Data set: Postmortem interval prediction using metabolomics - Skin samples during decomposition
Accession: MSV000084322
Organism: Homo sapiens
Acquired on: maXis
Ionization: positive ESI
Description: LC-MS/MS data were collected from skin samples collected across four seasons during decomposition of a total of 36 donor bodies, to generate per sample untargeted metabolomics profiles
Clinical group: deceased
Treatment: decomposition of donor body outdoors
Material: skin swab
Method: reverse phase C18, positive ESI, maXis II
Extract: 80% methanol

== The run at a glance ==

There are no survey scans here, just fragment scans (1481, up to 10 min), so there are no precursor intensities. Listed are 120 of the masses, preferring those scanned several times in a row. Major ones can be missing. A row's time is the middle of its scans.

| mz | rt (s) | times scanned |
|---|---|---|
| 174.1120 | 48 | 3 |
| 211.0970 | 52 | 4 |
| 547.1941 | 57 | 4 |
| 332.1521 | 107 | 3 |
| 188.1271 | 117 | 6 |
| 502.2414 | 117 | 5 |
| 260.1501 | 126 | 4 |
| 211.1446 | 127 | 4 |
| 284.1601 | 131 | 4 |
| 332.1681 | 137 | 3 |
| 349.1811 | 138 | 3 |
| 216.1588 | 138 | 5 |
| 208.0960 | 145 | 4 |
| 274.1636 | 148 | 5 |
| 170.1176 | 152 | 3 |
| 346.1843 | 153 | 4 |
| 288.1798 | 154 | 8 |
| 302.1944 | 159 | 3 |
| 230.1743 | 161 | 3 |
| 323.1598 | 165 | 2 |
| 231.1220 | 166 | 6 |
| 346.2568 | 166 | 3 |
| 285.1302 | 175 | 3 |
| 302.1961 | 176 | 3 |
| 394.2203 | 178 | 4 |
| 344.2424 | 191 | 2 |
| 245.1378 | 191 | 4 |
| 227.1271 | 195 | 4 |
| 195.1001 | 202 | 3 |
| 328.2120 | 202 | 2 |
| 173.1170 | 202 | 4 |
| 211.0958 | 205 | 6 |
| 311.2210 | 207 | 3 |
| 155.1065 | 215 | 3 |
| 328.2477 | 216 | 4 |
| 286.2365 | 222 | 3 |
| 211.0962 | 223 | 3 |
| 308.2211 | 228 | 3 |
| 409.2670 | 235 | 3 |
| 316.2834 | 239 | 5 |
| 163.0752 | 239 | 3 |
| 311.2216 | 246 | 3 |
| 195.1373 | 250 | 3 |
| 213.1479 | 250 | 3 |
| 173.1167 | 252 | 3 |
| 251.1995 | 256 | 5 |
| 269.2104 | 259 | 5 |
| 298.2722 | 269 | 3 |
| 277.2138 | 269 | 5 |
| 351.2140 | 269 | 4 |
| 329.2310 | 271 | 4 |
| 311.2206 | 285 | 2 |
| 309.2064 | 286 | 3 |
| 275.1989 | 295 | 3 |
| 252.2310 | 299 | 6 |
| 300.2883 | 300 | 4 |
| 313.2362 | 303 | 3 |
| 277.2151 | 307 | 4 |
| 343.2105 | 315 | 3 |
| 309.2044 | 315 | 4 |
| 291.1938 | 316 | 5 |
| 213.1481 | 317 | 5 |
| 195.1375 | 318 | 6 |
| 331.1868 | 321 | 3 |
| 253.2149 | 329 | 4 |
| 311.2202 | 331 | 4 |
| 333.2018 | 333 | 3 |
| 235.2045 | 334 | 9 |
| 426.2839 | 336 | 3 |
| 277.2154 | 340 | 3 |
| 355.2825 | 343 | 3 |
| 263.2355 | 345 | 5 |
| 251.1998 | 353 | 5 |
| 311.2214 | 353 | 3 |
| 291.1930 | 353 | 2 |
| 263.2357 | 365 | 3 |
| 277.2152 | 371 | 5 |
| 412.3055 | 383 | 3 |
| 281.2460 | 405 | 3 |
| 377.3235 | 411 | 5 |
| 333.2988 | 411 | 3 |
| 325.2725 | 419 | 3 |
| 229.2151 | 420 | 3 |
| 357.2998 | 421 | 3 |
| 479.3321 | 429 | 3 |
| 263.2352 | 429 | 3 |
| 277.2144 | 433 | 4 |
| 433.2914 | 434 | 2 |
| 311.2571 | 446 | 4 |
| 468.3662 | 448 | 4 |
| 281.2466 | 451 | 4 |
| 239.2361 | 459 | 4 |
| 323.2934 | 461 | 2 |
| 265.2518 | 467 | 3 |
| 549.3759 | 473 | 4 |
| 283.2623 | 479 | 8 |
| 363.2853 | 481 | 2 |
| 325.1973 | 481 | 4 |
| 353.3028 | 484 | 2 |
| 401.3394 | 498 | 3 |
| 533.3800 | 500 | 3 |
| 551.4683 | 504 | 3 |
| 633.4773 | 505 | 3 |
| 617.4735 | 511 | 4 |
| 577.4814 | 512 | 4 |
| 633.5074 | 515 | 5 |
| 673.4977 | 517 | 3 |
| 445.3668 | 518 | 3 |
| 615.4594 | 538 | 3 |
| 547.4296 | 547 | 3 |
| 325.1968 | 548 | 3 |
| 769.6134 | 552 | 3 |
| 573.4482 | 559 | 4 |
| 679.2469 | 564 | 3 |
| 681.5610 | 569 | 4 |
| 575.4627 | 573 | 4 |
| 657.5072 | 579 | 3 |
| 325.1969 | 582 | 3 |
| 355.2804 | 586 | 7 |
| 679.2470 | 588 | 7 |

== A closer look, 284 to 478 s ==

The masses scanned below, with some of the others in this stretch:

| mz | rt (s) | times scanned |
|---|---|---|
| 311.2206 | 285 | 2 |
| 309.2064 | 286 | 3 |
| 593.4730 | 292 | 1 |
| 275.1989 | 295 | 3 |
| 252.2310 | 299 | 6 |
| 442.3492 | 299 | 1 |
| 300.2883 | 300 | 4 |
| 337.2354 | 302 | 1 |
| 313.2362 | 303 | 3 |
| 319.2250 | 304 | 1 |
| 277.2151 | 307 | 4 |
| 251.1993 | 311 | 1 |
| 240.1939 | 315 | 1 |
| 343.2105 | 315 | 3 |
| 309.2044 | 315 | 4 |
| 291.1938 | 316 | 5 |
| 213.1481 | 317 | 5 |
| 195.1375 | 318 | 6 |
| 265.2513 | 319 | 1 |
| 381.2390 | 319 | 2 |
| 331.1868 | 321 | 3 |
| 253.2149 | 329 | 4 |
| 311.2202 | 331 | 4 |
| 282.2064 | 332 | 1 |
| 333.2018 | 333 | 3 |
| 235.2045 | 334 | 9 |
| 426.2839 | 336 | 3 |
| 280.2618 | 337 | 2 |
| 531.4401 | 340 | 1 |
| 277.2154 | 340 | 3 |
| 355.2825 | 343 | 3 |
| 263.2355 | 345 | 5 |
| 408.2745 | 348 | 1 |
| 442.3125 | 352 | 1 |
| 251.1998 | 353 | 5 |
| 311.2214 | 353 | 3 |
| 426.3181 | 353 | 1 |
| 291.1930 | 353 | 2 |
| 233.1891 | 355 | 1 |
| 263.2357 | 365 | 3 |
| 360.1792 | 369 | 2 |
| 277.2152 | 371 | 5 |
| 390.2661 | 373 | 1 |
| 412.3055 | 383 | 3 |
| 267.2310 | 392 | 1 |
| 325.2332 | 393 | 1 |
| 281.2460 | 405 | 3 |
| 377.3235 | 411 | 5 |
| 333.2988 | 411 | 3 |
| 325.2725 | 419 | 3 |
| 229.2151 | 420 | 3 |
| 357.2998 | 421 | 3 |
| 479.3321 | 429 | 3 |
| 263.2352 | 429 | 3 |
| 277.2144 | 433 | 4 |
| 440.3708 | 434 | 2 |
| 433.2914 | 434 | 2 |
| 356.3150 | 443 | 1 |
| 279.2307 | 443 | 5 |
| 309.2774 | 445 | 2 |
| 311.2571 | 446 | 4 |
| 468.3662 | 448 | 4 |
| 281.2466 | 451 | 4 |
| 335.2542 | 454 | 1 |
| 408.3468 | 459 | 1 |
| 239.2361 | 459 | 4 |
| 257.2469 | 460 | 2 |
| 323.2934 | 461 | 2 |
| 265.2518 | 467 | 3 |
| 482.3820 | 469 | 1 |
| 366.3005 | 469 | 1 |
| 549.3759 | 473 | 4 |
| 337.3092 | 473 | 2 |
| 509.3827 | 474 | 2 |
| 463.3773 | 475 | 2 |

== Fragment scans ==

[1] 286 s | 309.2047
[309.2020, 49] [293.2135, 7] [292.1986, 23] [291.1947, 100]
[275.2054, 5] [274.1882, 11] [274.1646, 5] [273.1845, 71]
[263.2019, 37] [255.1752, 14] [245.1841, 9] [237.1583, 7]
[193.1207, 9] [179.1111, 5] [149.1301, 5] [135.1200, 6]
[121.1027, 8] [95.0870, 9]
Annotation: Composition C18H29O4+; not identified further. (p = 0.97).
Assigned peaks:
- 291.1947: C18H27O3+ (H2O lost)
- 273.1845: C18H25O2+ (2 H2O lost)
- 263.2019: C17H27O2+ (CH2O2 lost)
- 255.1752: C18H23O+ (3 H2O lost)
- 193.1207: C12H17O2+ (C6H12O2 lost)
- 121.1027: C9H13+ (C9H16O4 lost)
- 95.0870: C7H11+

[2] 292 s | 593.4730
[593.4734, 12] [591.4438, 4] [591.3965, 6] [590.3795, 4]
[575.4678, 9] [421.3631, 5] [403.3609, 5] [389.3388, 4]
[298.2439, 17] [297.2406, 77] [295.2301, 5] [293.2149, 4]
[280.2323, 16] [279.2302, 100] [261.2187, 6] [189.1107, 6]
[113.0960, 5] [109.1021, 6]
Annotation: Composition C36H65O6+; not identified further. (p = 1.00).
Assigned peaks:
- 593.4734: C36H65O6+ precursor
- 575.4678: C36H63O5+ (H2O lost)
- 403.3609: C27H47O2+ (C9H18O4 lost)
- 389.3388: C26H45O2+
- 297.2406: C18H33O3+
- 295.2301: C18H31O3+
- 279.2302: C18H31O2+
- 261.2187: C18H29O+
- 189.1107: C9H17O4+
- 113.0960: C7H13O+
- 109.1021: C8H13+

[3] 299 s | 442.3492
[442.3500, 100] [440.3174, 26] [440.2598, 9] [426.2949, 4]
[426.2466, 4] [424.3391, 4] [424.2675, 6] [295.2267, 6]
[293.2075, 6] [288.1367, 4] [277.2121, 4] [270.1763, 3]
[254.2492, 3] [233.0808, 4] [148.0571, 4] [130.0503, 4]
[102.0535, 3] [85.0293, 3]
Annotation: Tentative composition C25H48NO5+. This spectrum alone may not be enough to confirm it.

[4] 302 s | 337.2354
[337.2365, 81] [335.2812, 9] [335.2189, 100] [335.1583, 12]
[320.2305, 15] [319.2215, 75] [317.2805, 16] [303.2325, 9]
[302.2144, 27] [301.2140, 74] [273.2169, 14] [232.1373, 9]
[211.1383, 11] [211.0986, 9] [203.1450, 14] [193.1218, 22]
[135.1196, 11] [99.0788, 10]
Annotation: Likely formula C20H32O4 ([M+H]+, ion C20H33O4+).

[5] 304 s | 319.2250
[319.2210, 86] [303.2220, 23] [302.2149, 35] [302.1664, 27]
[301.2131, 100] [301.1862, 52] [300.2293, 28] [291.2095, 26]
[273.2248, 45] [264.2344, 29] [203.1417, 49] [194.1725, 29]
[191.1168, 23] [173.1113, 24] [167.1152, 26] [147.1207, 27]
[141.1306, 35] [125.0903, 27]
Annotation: Ranked ion formulas (unconfirmed): C15H31N2O5+, score 0.09. Losses from the precursor: H2O to 301.2131.

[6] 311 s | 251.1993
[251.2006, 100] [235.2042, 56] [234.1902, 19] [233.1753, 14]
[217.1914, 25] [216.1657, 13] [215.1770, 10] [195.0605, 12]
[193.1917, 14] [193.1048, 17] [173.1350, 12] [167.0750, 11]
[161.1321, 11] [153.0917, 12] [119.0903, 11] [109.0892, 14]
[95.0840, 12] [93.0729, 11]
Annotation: Losses from the precursor: 2 H2O to 215.1770.

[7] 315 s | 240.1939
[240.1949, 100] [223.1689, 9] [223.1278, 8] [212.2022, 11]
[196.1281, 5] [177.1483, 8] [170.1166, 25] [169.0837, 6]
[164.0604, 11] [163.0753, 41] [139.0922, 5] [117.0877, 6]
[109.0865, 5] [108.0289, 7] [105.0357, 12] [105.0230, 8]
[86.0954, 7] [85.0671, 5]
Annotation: Losses from the precursor: NH3 to 223.1689. Small ions: 86.0954 C5H12N+.

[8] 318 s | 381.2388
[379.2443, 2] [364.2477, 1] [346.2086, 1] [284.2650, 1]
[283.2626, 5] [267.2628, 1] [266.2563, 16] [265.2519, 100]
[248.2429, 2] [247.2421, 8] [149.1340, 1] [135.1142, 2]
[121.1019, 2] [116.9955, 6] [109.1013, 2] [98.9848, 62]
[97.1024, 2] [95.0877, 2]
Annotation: Ranked ion formulas (unconfirmed): C23H34NaO3+, score 0.08.

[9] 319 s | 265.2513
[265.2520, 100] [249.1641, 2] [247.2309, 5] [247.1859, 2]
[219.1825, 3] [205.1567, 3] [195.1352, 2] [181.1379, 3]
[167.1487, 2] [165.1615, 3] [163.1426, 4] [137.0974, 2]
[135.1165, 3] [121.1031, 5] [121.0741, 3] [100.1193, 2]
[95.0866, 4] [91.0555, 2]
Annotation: Small ions: 95.0866 C7H11+.

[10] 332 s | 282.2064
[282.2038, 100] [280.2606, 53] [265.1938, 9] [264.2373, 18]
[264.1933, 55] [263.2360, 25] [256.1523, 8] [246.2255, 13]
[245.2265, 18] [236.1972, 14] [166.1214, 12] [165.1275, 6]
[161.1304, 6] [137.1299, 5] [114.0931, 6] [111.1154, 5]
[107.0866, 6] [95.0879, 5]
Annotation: Likely formula C16H27NO3 ([M+H]+, ion C16H28NO3+).

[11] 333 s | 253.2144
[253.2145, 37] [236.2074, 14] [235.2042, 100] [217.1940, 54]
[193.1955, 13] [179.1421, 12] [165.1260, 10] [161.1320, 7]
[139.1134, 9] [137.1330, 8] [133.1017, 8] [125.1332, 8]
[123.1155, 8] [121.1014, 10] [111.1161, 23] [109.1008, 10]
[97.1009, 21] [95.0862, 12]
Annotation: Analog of FA 20:2; mass difference -56.0626, -C4H8. So [M+H]+ of C16H28O2. Probably C4H8 fewer (shorter chain); the site is not known. The formula is firmer than the structure.
Assigned peaks:
- 253.2145: C16H29O2+ precursor
- 235.2042: C16H27O+ (H2O lost)
- 217.1940: C16H25+ (2 H2O lost)
- 193.1955: C14H25+ (C2H4O2 lost)
- 179.1421: C12H19O+ (C4H10O lost)
- 165.1260: C11H17O+ (C5H12O lost)
- 139.1134: C9H15O+ (C7H14O lost)
- 137.1330: C10H17+ (C6H12O2 lost)
- 133.1017: C10H13+
- 125.1332: C9H17+ (C7H12O2 lost)
- 123.1155: C9H15+ (C7H14O2 lost)
- 121.1014: C9H13+ (C7H16O2 lost)
- 111.1161: C8H15+ (C8H14O2 lost)
- 109.1008: C8H13+ (C8H16O2 lost)
- 97.1009: C7H13+ (C9H16O2 lost)
- 95.0862: C7H11+ (C9H18O2 lost)

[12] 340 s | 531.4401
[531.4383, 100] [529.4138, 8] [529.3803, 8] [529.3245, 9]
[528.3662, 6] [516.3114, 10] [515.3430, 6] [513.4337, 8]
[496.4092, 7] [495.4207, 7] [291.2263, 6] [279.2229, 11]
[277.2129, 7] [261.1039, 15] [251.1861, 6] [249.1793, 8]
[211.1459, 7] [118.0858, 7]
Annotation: Tentative composition C32H60NaO4+. Another ion of the same compound would help confirm this.

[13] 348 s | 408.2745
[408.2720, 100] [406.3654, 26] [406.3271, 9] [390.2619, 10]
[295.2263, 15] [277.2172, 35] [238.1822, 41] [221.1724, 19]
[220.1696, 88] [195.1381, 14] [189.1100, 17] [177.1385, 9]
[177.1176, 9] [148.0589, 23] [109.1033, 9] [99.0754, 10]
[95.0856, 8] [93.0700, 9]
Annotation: Tentative composition C23H38NO5+. (p = 0.59).
Assigned peaks:
- 408.2720: C23H38NO5+ precursor
- 390.2619: C23H36NO4+ (H2O lost)
- 295.2263: C18H31O3+ (C5H7NO2 lost)
- 277.2172: C18H29O2+ (C5H9NO3 lost)
- 238.1822: C14H24NO2+ (C9H14O3 lost)
- 220.1696: C14H22NO+ (C9H16O4 lost)
- 195.1381: C12H19O2+
- 148.0589: C5H10NO4+
- 95.0856: C7H11+
- 93.0700: C7H9+

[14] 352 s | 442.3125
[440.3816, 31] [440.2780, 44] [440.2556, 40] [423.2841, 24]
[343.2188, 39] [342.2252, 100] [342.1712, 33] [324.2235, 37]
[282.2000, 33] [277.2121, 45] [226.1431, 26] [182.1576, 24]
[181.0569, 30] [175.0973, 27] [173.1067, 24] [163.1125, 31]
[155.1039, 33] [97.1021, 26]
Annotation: Small ions: 97.1021 C7H13+.

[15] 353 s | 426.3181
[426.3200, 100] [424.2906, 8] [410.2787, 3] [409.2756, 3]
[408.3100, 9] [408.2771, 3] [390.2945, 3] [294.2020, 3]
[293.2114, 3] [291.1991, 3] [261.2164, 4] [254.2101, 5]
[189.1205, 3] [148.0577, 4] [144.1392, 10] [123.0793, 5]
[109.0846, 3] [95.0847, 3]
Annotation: Losses from the precursor: H2O to 408.3100.

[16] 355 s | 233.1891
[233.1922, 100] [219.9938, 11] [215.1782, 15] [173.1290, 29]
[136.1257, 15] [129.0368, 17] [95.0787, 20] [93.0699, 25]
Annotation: Tentative composition C16H25O+. Another ion of the same compound would help confirm this.

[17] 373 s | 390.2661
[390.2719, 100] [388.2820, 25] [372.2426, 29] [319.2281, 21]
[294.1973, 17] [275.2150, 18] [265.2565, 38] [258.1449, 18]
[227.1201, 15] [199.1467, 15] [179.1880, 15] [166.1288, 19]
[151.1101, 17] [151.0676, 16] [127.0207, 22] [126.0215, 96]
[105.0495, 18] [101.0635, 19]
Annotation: A weak lead: FA 18:1 amide of taurine, C20H39NO4S, [M+H]+.

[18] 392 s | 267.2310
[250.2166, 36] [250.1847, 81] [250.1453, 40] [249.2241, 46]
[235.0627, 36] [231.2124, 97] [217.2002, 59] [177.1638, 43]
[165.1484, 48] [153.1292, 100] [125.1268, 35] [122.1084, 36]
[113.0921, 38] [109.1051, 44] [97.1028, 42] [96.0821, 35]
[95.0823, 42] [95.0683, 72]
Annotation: Losses from the precursor: 2 H2O to 231.2124. Small ions: 153.1292 C10H17O+, 97.1028 C7H13+.

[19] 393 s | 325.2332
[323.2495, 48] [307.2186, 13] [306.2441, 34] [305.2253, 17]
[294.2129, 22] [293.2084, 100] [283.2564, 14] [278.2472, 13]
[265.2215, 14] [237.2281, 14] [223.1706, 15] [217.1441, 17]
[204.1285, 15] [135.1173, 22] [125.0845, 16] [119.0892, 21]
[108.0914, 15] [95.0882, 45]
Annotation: Losses from the precursor: CH4O to 293.2084. Small ions: 135.1173 C10H15+.

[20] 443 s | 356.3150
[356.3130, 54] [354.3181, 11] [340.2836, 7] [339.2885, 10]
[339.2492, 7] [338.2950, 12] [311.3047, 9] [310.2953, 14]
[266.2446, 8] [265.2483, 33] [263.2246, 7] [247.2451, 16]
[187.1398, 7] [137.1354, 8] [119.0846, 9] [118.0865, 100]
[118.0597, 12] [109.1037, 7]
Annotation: Composition C21H42NO3+; not identified further. (p = 0.98). Likely class: Carboxylic acids and derivatives.
Assigned peaks:
- 356.3130: C21H42NO3+ precursor
- 340.2836: C20H38NO3+ (CH4 lost)
- 339.2885: C21H39O3+ (NH3 lost)
- 119.0846: C9H11+
- 118.0865: C5H12NO2+

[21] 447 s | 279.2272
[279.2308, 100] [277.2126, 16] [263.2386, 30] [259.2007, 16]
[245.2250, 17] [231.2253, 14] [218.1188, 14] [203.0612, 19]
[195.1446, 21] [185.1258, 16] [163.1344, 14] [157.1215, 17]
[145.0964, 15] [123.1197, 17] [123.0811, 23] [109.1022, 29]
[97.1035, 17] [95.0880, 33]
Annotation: Losses from the precursor: CH4S to 231.2253.

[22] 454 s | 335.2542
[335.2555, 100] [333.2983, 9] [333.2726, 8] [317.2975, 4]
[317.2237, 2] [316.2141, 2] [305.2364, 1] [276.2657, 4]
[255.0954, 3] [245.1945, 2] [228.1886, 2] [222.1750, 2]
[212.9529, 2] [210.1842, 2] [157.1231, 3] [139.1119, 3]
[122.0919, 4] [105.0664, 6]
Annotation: Tentative composition C19H36NaO3+. Another ion of the same compound would help confirm this.

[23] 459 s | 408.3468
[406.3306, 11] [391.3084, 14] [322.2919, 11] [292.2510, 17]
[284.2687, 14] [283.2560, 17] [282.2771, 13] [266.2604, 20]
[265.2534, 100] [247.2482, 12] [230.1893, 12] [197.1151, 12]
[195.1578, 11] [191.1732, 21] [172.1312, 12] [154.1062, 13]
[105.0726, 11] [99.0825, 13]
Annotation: Tentative composition C25H46NO3+.

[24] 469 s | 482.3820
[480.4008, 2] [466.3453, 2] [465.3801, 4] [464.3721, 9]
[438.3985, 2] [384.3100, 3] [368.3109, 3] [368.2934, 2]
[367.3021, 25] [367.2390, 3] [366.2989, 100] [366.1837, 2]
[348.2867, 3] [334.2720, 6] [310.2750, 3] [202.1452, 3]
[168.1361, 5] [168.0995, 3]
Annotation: C28H52NO5+ fits the precursor's mass; [M+H]+ of C28H51NO5. Structure not assigned.
Assigned peaks:
- 464.3721: C28H50NO4+ (H2O lost)
- 366.2989: C22H40NO3+ (C6H12O2 lost)
- 334.2720: C21H36NO2+ (C7H16O3 lost)

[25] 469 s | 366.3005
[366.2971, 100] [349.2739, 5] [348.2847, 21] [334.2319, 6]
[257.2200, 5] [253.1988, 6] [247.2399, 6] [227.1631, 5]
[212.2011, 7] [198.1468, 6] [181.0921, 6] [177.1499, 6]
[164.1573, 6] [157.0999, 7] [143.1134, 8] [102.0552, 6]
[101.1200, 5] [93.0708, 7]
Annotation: Losses from the precursor: NH3 to 349.2739. Small ions: 102.0552 C4H8NO2+, 93.0708 C7H9+.

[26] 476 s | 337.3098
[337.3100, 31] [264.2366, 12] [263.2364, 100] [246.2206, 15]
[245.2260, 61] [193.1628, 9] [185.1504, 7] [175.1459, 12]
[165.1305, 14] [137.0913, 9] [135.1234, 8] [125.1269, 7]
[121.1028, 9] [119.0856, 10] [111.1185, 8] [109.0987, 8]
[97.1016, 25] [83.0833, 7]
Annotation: Likely the lipid FA 18:2 ester of butanol (C22H40O2, [M+H]+). (p = 0.74).
Assigned peaks:
- 337.3100: C22H41O2+ precursor
- 263.2364: C18H31O+ (C4H10O lost)
- 121.1028: C9H13+
- 119.0856: C9H11+
- 111.1185: C8H15+
- 97.1016: C7H13+

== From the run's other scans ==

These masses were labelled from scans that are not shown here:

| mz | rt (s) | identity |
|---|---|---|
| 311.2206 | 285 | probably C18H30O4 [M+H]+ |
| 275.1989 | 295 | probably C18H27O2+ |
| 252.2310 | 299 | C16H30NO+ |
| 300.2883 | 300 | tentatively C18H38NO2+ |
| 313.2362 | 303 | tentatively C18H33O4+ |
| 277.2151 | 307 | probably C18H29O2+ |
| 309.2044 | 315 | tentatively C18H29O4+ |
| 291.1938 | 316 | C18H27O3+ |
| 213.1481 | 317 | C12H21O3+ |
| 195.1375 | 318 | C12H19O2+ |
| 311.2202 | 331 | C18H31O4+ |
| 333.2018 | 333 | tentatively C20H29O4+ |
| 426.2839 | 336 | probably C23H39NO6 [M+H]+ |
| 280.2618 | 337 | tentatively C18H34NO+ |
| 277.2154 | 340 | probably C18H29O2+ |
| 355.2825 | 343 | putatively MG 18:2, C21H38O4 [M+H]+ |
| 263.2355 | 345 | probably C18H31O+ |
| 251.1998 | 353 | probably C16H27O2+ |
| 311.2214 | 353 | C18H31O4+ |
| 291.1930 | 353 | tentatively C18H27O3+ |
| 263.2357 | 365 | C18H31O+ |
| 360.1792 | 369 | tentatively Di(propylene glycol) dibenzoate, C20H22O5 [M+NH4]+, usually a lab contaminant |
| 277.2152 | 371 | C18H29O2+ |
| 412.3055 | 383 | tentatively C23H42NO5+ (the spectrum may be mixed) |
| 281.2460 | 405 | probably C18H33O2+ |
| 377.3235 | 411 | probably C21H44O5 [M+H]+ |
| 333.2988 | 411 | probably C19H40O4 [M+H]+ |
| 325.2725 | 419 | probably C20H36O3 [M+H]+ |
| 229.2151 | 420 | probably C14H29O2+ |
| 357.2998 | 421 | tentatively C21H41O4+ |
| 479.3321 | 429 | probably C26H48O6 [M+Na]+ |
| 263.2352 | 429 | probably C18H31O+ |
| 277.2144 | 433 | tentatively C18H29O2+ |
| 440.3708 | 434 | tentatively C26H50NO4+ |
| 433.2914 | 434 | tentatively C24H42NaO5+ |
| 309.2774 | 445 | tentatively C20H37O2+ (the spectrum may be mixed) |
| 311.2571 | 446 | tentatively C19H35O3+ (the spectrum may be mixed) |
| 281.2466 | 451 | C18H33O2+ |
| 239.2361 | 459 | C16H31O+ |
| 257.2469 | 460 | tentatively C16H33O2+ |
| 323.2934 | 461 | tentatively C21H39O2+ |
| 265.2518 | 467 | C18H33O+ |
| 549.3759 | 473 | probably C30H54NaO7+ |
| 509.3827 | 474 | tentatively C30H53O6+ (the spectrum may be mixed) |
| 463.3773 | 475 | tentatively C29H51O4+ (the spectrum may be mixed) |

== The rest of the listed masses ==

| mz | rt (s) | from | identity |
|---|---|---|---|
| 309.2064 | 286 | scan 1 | C18H29O4+ |
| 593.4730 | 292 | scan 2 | C36H65O6+ |
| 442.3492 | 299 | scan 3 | tentatively C25H48NO5+ |
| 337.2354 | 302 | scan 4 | probably C20H32O4 [M+H]+ |
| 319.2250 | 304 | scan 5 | unknown |
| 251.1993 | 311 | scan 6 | unknown |
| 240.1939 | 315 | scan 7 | unknown |
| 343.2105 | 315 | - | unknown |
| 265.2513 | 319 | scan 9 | unknown |
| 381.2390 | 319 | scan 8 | unknown |
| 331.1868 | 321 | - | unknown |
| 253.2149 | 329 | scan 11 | probably C16H28O2 [M+H]+ |
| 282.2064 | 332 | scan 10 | probably C16H27NO3 [M+H]+ |
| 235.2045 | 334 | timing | probably [M+H-H2O]+ of the molecule that gives 253.2149 (C16H28O2) |
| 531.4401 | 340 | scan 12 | tentatively C32H60NaO4+ |
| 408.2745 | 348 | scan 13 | tentatively C23H38NO5+ |
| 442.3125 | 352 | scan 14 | unknown |
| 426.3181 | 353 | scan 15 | unknown |
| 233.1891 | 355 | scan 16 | tentatively C16H25O+ |
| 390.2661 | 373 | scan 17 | tentatively FA 18:1 amide of taurine, C20H39NO4S [M+H]+ |
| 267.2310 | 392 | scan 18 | unknown |
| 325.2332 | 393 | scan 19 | unknown |
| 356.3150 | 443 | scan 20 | C21H42NO3+ |
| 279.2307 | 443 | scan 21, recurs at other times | unknown (perhaps background, or a peak's tail) |
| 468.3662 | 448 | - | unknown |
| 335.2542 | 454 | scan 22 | tentatively C19H36NaO3+ |
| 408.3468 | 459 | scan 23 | tentatively C25H46NO3+ |
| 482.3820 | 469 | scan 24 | probably C28H51NO5 [M+H]+ |
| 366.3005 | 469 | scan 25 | unknown |
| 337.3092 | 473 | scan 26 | likely FA 18:2 ester of butanol, C22H40O2 [M+H]+ |

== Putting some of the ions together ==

- At 329 s, 2 masses probably come from one molecule, C16H28O2: 253.2149 [M+H]+ and 235.2045 [M+H-H2O]+.